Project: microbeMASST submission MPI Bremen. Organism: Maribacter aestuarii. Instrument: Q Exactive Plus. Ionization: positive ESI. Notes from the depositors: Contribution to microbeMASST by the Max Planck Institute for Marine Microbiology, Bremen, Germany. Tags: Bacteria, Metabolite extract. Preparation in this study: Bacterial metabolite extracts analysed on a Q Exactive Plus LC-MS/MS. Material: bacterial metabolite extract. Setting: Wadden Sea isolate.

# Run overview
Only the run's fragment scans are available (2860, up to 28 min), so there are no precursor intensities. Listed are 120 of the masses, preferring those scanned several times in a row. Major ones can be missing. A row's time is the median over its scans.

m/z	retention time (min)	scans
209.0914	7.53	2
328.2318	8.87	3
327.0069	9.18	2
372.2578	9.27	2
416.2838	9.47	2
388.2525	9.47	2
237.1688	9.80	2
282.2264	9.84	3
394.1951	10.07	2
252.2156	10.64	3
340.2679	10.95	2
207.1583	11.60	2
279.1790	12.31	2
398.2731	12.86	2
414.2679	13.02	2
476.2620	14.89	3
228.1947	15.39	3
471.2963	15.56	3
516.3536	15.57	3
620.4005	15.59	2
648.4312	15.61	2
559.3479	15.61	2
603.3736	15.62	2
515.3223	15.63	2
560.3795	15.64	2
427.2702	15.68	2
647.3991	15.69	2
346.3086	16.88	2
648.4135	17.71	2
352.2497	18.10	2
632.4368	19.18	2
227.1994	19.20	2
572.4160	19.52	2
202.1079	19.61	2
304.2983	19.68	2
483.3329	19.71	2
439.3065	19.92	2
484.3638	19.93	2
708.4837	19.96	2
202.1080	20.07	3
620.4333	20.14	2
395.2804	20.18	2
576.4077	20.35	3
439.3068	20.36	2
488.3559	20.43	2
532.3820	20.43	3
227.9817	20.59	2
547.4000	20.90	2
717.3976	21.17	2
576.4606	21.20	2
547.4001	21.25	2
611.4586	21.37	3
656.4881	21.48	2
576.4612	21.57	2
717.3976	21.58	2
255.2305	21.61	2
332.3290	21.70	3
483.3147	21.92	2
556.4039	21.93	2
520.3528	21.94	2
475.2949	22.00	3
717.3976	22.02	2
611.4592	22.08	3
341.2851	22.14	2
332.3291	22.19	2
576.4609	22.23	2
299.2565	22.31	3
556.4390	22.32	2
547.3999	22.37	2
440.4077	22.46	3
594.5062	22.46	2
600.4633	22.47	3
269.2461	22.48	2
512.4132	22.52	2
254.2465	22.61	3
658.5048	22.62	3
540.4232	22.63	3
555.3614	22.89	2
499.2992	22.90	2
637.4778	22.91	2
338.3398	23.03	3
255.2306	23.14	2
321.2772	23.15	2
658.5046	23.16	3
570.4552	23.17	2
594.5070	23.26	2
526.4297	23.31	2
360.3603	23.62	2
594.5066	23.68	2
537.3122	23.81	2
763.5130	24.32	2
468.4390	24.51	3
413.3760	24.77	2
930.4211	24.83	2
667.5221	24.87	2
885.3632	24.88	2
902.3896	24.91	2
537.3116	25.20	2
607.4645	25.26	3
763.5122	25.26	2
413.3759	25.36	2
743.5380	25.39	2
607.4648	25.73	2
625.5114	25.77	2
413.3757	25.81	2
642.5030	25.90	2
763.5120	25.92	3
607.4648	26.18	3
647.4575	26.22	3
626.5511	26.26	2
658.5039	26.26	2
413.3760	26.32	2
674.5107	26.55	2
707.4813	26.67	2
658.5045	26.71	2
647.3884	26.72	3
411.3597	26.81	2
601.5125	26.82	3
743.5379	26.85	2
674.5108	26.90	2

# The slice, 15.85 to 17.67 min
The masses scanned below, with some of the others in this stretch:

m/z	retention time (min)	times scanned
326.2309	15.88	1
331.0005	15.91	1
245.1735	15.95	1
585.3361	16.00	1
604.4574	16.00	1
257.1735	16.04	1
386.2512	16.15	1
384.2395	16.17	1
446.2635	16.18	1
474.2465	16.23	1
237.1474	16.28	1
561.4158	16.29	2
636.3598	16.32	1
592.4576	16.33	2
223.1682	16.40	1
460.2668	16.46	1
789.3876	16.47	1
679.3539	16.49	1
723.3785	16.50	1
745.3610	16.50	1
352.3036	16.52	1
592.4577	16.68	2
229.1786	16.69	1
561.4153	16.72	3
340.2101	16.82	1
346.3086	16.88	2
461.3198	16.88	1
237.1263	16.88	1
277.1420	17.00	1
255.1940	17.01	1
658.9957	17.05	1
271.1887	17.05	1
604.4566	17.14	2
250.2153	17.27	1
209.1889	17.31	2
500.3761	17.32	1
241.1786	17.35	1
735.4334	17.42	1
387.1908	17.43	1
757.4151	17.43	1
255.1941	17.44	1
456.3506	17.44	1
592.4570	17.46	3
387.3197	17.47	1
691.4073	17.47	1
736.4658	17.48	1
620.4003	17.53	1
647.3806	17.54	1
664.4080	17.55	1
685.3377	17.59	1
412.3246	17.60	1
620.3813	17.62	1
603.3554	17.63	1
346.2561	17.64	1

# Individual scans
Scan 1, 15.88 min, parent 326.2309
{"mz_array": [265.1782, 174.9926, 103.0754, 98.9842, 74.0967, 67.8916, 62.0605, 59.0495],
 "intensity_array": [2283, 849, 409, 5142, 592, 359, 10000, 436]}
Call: Small ions: 74.0967 C4H12N+, 62.0605 C2H8NO+.

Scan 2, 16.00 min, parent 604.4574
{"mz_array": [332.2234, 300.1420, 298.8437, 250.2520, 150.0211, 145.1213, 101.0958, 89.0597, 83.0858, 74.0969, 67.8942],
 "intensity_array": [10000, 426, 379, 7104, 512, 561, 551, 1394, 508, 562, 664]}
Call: Likely formula C33H65NO6S ([M+H]+, ion C33H66NO6S+).

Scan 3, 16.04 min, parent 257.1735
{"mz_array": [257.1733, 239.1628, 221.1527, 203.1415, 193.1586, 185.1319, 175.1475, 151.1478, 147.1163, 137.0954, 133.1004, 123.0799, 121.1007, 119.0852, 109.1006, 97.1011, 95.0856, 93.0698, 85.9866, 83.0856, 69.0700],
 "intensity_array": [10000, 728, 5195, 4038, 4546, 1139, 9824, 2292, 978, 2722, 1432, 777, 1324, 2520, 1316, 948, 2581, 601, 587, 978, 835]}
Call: Ion formula C14H25O4+; adduct and structure open.
Peak formulas, by exact mass: 257.1733 = C14H25O4+ (precursor); 221.1527 = C14H21O2+ (2 H2O lost); 193.1586 = C13H21O+ (CH2O2 + H2O lost); 185.1319 = C14H17+; 175.1475 = C13H19+; 151.1478 = C11H19+; 147.1163 = C11H15+; 137.0954 = C9H13O+; 133.1004 = C10H13+; 123.0799 = C8H11O+; 121.1007 = C9H13+; 119.0852 = C9H11+; 109.1006 = C8H13+; 97.1011 = C7H13+; 95.0856 = C7H11+; 93.0698 = C7H9+; 83.0856 = C6H11+; 69.0700 = C5H9+

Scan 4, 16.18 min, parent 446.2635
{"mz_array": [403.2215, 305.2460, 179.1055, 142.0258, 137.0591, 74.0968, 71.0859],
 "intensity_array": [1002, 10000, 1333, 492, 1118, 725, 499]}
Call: Precursor loses C2H8NO4P to 305.2460. Small ions: 74.0968 C4H12N+.

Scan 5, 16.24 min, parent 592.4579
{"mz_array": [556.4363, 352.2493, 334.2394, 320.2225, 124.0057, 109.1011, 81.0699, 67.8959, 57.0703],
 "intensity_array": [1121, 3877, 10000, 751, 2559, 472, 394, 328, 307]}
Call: Likely formula C32H65NO6S ([M+H]+, ion C32H66NO6S+).

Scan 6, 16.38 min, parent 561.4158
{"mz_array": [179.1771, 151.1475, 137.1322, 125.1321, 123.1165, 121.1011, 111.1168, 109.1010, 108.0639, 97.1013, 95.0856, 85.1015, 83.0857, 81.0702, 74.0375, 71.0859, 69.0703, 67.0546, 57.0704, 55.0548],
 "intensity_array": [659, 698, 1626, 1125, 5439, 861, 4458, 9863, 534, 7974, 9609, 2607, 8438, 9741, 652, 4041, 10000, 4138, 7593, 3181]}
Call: Ion formula probably C31H61O6S+. This ion alone may not settle the call.
Peak formulas, by exact mass: 151.1475 = C11H19+; 137.1322 = C10H17+; 125.1321 = C9H17+; 121.1011 = C9H13+; 111.1168 = C8H15+; 109.1010 = C8H13+; 97.1013 = C7H13+; 95.0856 = C7H11+; 85.1015 = C6H13+; 83.0857 = C6H11+; 81.0702 = C6H9+; 71.0859 = C5H11+; 69.0703 = C5H9+; 67.0546 = C5H7+; 57.0704 = C4H9+; 55.0548 = C4H7+

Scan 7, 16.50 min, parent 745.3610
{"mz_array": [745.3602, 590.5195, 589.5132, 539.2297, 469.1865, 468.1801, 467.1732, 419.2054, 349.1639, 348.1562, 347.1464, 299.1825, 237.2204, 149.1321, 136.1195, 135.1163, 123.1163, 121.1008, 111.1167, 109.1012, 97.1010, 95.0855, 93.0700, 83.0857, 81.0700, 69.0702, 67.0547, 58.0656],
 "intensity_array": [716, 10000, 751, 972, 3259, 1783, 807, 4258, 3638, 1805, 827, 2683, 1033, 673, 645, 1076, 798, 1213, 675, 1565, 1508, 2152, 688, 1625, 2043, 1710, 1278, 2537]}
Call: Small ions: 149.1321 C11H17+, 135.1163 C10H15+, 121.1008 C9H13+, 111.1167 C8H15+, 109.1012 C8H13+, 97.1010 C7H13+, 95.0855 C7H11+, 93.0700 C7H9+, 83.0857 C6H11+, 81.0700 C6H9+, 69.0702 C5H9+, 67.0547 C5H7+.

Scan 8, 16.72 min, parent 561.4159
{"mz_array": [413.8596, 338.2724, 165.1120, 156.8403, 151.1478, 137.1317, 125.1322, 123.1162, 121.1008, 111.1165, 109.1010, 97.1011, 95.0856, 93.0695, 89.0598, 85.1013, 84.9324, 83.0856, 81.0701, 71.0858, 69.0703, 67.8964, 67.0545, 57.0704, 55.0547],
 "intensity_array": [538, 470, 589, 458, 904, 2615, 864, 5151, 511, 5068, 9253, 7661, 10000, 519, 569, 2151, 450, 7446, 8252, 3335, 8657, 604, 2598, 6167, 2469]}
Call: Ion formula probably C31H61O6S+. This ion alone may not settle the call.
Peak formulas, by exact mass: 165.1120 = C7H17O4+; 151.1478 = C11H19+; 137.1317 = C10H17+; 125.1322 = C9H17+; 121.1008 = C9H13+; 111.1165 = C8H15+; 109.1010 = C8H13+; 97.1011 = C7H13+; 95.0856 = C7H11+; 93.0695 = C7H9+; 85.1013 = C6H13+; 83.0856 = C6H11+; 81.0701 = C6H9+; 71.0858 = C5H11+; 69.0703 = C5H9+; 67.0545 = C5H7+; 57.0704 = C4H9+; 55.0547 = C4H7+

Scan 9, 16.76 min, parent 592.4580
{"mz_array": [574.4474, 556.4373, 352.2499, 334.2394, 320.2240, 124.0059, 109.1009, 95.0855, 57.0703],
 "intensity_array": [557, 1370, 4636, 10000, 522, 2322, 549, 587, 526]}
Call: Likely formula C32H65NO6S ([M+H]+, ion C32H66NO6S+).

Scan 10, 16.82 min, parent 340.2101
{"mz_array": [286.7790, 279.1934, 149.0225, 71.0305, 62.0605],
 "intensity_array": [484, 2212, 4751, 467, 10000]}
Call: Ion formula probably C18H30NO5+.
Peak formulas, by exact mass: 149.0225 = C8H5O3+

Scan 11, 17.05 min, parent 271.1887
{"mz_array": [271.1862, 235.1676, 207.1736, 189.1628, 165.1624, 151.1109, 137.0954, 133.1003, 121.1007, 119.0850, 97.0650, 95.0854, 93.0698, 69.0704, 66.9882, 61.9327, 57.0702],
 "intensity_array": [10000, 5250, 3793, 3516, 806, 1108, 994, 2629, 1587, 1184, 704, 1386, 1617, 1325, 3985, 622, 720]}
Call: Precursor loses 2 H2O to 235.1676, CH2O2 + H2O to 207.1736. Small ions: 121.1007 C9H13+, 97.0650 C6H9O+, 95.0854 C7H11+, 93.0698 C7H9+, 57.0702 C4H9+.

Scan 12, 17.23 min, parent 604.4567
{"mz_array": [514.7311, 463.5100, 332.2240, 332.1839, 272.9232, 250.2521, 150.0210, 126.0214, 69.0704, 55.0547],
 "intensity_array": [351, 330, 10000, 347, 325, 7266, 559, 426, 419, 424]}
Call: Likely formula C33H65NO6S ([M+H]+, ion C33H66NO6S+). Likely class: Fatty Acyls.
Ranked candidates for C33H65NO6S [M+H]+: CC(C)CCCCCCCCCC=CC(O)C(CS(=O)(=O)O)NC(=O)C(O)CCCCCCCCCCCC(C)C (in silico) 0.19; CCCCCCCCCCCCC=CC(O)C(CS(=O)(=O)O)NC(=O)C(O)CCCCCCCCCCCCCC 0.07; other 0.74
Peak formulas, by exact mass: 332.2240 = C17H34NO3S+; 250.2521 = C17H32N+; 150.0210 = C4H8NO3S+; 126.0214 = C2H8NO3S+; 69.0704 = C5H9+; 55.0547 = C4H7+

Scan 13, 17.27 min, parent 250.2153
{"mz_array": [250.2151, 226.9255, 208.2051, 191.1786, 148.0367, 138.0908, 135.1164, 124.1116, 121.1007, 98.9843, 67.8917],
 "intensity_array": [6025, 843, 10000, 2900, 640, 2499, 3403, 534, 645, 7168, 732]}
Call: Ion formula probably C16H28NO+.
Peak formulas, by exact mass: 250.2151 = C16H28NO+ (precursor); 208.2051 = C14H26N+ (C2H2O lost); 191.1786 = C14H23+ (C2H5NO lost); 138.0908 = C8H12NO+; 135.1164 = C10H15+; 124.1116 = C8H14N+; 121.1007 = C9H13+

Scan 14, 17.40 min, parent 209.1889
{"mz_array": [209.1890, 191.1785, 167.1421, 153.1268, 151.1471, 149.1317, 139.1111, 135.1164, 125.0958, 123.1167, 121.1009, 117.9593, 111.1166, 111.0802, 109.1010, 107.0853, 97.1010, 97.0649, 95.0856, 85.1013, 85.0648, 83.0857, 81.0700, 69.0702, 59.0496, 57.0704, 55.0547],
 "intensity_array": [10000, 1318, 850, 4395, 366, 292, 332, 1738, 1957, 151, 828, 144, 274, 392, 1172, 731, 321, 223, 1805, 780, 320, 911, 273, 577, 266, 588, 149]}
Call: Ion formula C14H25O+; adduct and structure open.
Peak formulas, by exact mass: 209.1890 = C14H25O+ (precursor); 191.1785 = C14H23+ (H2O lost); 167.1421 = C11H19O+ (C3H6 lost); 153.1268 = C10H17O+ (C4H8 lost); 151.1471 = C11H19+ (C3H6O lost); 149.1317 = C11H17+ (C3H8O lost); 139.1111 = C9H15O+ (C5H10 lost); 135.1164 = C10H15+ (C4H10O lost); 125.0958 = C8H13O+ (C6H12 lost); 121.1009 = C9H13+ (C5H12O lost); 111.1166 = C8H15+ (C6H10O lost); 111.0802 = C7H11O+ (C7H14 lost); 109.1010 = C8H13+; 107.0853 = C8H11+; 97.1010 = C7H13+; 97.0649 = C6H9O+; 95.0856 = C7H11+; 85.1013 = C6H13+; 85.0648 = C5H9O+; 83.0857 = C6H11+; 81.0700 = C6H9+; 69.0702 = C5H9+; 59.0496 = C3H7O+; 57.0704 = C4H9+

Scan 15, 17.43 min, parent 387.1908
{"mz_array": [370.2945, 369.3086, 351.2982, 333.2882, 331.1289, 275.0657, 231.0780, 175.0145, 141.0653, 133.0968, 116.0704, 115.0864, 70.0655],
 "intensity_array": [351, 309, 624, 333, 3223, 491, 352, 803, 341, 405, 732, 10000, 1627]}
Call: Ion formula probably C21H27N2O5+. This scan alone may not settle the call.
Peak formulas, by exact mass: 331.1289 = C17H19N2O5+ (C4H8 lost); 275.0657 = C13H11N2O5+; 133.0968 = C5H13N2O2+; 116.0704 = C5H10NO2+; 115.0864 = C5H11N2O+; 70.0655 = C4H8N+

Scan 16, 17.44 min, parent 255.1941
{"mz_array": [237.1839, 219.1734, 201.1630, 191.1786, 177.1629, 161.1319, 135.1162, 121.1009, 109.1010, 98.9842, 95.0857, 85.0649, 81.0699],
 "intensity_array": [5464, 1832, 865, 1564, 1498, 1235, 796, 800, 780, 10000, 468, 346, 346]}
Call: Likely formula C15H26O3 ([M+H]+, ion C15H27O3+).
Peak formulas, by exact mass: 237.1839 = C15H25O2+ (H2O lost); 219.1734 = C15H23O+ (2 H2O lost); 201.1630 = C15H21+ (3 H2O lost); 191.1786 = C14H23+ (CH2O2 + H2O lost); 177.1629 = C13H21+ (C2H6O3 lost); 161.1319 = C12H17+; 135.1162 = C10H15+; 121.1009 = C9H13+; 109.1010 = C8H13+; 95.0857 = C7H11+

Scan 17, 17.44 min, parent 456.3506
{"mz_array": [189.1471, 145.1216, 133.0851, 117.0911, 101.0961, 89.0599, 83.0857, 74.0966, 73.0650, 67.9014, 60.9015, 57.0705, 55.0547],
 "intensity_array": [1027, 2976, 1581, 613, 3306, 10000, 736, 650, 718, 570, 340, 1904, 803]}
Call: Tentatively CCCCOCCOCCOCCOCCOCCOCCOCCOCCCC (C22H46O8, [M+NH4]+). Likely class: Organooxygen compounds.
Ranked candidates for C22H46O8 [M+NH4]+: CCCCOCCOCCOCCOCCOCCOCCOCCOCCCC 0.64; other 0.36
Peak formulas, by exact mass: 145.1216 = C8H17O2+; 133.0851 = C6H13O3+; 117.0911 = C6H13O2+; 101.0961 = C6H13O+; 89.0599 = C4H9O2+; 83.0857 = C6H11+; 73.0650 = C4H9O+; 57.0705 = C4H9+; 55.0547 = C4H7+

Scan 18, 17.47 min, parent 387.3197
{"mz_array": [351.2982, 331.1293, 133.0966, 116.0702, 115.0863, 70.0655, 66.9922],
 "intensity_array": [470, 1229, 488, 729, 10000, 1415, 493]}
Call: [M+H]+ of C21H42N2O4; probably 3-hydroxyhexadecanoyl ornithine, CCCCCCCCCCCCCC(O)CC(=O)NC(CCCN)C(=O)O or a near isomer.
Ranked candidates for C21H42N2O4 [M+H]+: 3-hydroxyhexadecanoyl ornithine, CCCCCCCCCCCCCC(O)CC(=O)NC(CCCN)C(=O)O 0.46; other 0.54
Peak formulas, by exact mass: 133.0966 = C5H13N2O2+; 116.0702 = C5H10NO2+; 115.0863 = C5H11N2O+; 70.0655 = C4H8N+

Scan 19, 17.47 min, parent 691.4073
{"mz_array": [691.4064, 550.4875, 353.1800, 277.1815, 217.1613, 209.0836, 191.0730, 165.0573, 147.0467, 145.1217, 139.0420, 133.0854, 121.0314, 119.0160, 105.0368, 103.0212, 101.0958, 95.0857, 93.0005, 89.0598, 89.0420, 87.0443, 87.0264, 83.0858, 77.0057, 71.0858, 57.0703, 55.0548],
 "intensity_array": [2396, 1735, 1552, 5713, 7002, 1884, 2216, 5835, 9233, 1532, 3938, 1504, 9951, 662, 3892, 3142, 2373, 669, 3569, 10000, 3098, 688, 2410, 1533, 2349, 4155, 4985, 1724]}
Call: Small ions: 145.1217 C8H17O2+, 133.0854 C6H13O3+, 101.0958 C6H13O+, 95.0857 C7H11+, 89.0598 C4H9O2+, 87.0443 C4H7O2+, 83.0858 C6H11+, 71.0858 C5H11+, 57.0703 C4H9+. Possible markers: 133.0854 (polyethylene glycol unit), 89.0598 (polyethylene glycol unit).

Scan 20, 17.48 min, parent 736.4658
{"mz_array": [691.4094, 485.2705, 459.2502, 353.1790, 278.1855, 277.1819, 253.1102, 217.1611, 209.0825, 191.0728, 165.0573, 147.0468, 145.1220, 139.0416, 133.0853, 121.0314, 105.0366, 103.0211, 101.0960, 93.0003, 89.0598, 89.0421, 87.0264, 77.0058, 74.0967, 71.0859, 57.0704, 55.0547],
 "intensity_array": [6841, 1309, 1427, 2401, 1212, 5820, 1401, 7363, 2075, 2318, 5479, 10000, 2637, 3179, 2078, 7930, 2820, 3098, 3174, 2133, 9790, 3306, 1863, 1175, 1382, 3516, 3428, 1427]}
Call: Precursor loses C2H7N to 691.4094. Small ions: 145.1220 C8H17O2+, 133.0853 C6H13O3+, 101.0960 C6H13O+, 89.0598 C4H9O2+, 74.0967 C4H12N+, 71.0859 C5H11+. Possible markers: 133.0853 (polyethylene glycol unit), 89.0598 (polyethylene glycol unit).

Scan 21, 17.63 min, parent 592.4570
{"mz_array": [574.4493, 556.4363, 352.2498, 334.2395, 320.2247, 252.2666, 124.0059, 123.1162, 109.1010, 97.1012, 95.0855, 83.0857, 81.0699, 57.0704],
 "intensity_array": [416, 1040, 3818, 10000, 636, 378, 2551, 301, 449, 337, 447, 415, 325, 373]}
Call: Likely formula C32H65NO6S ([M+H]+, ion C32H66NO6S+).

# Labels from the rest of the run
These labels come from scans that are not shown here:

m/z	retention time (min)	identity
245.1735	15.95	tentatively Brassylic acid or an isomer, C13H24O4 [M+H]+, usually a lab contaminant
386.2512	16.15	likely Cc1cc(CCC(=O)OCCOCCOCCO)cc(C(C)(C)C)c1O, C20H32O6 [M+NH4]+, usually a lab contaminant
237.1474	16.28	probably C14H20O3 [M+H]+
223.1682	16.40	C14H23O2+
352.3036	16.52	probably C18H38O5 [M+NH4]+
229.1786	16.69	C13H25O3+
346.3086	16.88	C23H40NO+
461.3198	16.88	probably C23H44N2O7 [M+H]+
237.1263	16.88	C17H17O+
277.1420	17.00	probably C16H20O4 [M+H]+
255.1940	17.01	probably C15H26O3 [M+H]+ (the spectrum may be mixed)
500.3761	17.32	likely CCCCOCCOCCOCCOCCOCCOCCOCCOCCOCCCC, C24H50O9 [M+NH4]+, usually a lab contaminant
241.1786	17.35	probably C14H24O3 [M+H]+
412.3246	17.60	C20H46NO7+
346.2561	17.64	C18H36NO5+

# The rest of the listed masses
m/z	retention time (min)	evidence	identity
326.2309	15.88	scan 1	unknown
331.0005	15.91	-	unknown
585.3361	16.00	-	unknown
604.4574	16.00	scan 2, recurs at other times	probably C33H65NO6S [M+H]+ (perhaps background, or a peak's tail)
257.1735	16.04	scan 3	C14H25O4+
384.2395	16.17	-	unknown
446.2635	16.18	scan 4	unknown
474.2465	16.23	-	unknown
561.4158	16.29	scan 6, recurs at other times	tentatively C31H61O6S+ (perhaps background, or a peak's tail)
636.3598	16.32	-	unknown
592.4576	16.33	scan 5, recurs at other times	probably C32H65NO6S [M+H]+ (perhaps background, or a peak's tail)
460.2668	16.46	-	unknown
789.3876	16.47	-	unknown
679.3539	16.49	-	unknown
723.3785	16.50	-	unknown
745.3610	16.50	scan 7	unknown
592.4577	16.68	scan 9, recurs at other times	probably C32H65NO6S [M+H]+ (perhaps background, or a peak's tail)
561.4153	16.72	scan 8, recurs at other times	tentatively C31H61O6S+ (perhaps background, or a peak's tail)
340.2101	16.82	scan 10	tentatively C18H30NO5+
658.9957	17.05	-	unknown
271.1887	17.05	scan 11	unknown
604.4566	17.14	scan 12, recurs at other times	probably C33H65NO6S [M+H]+ (perhaps background, or a peak's tail)
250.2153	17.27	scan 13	tentatively C16H28NO+
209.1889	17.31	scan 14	C14H25O+
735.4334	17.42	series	likely an ethoxylated polymer, in a series 44.026 Da apart in neutral mass
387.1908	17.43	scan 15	tentatively C21H27N2O5+
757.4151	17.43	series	likely an ethoxylated polymer, in a series 44.026 Da apart in neutral mass
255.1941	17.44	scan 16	probably C15H26O3 [M+H]+
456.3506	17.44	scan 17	tentatively CCCCOCCOCCOCCOCCOCCOCCOCCOCCCC, C22H46O8 [M+NH4]+, usually a lab contaminant
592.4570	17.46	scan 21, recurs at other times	probably C32H65NO6S [M+H]+ (perhaps background, or a peak's tail)
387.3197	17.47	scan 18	likely 3-hydroxyhexadecanoyl ornithine or an isomer, C21H42N2O4 [M+H]+
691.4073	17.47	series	likely an ethoxylated polymer, in a series 44.026 Da apart in neutral mass
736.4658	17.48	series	likely an ethoxylated polymer, in a series 44.026 Da apart in neutral mass
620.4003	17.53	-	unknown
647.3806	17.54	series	likely an ethoxylated polymer, in a series 44.026 Da apart in neutral mass
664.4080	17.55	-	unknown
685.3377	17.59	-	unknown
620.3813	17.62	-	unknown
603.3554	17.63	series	likely an ethoxylated polymer, in a series 44.026 Da apart in neutral mass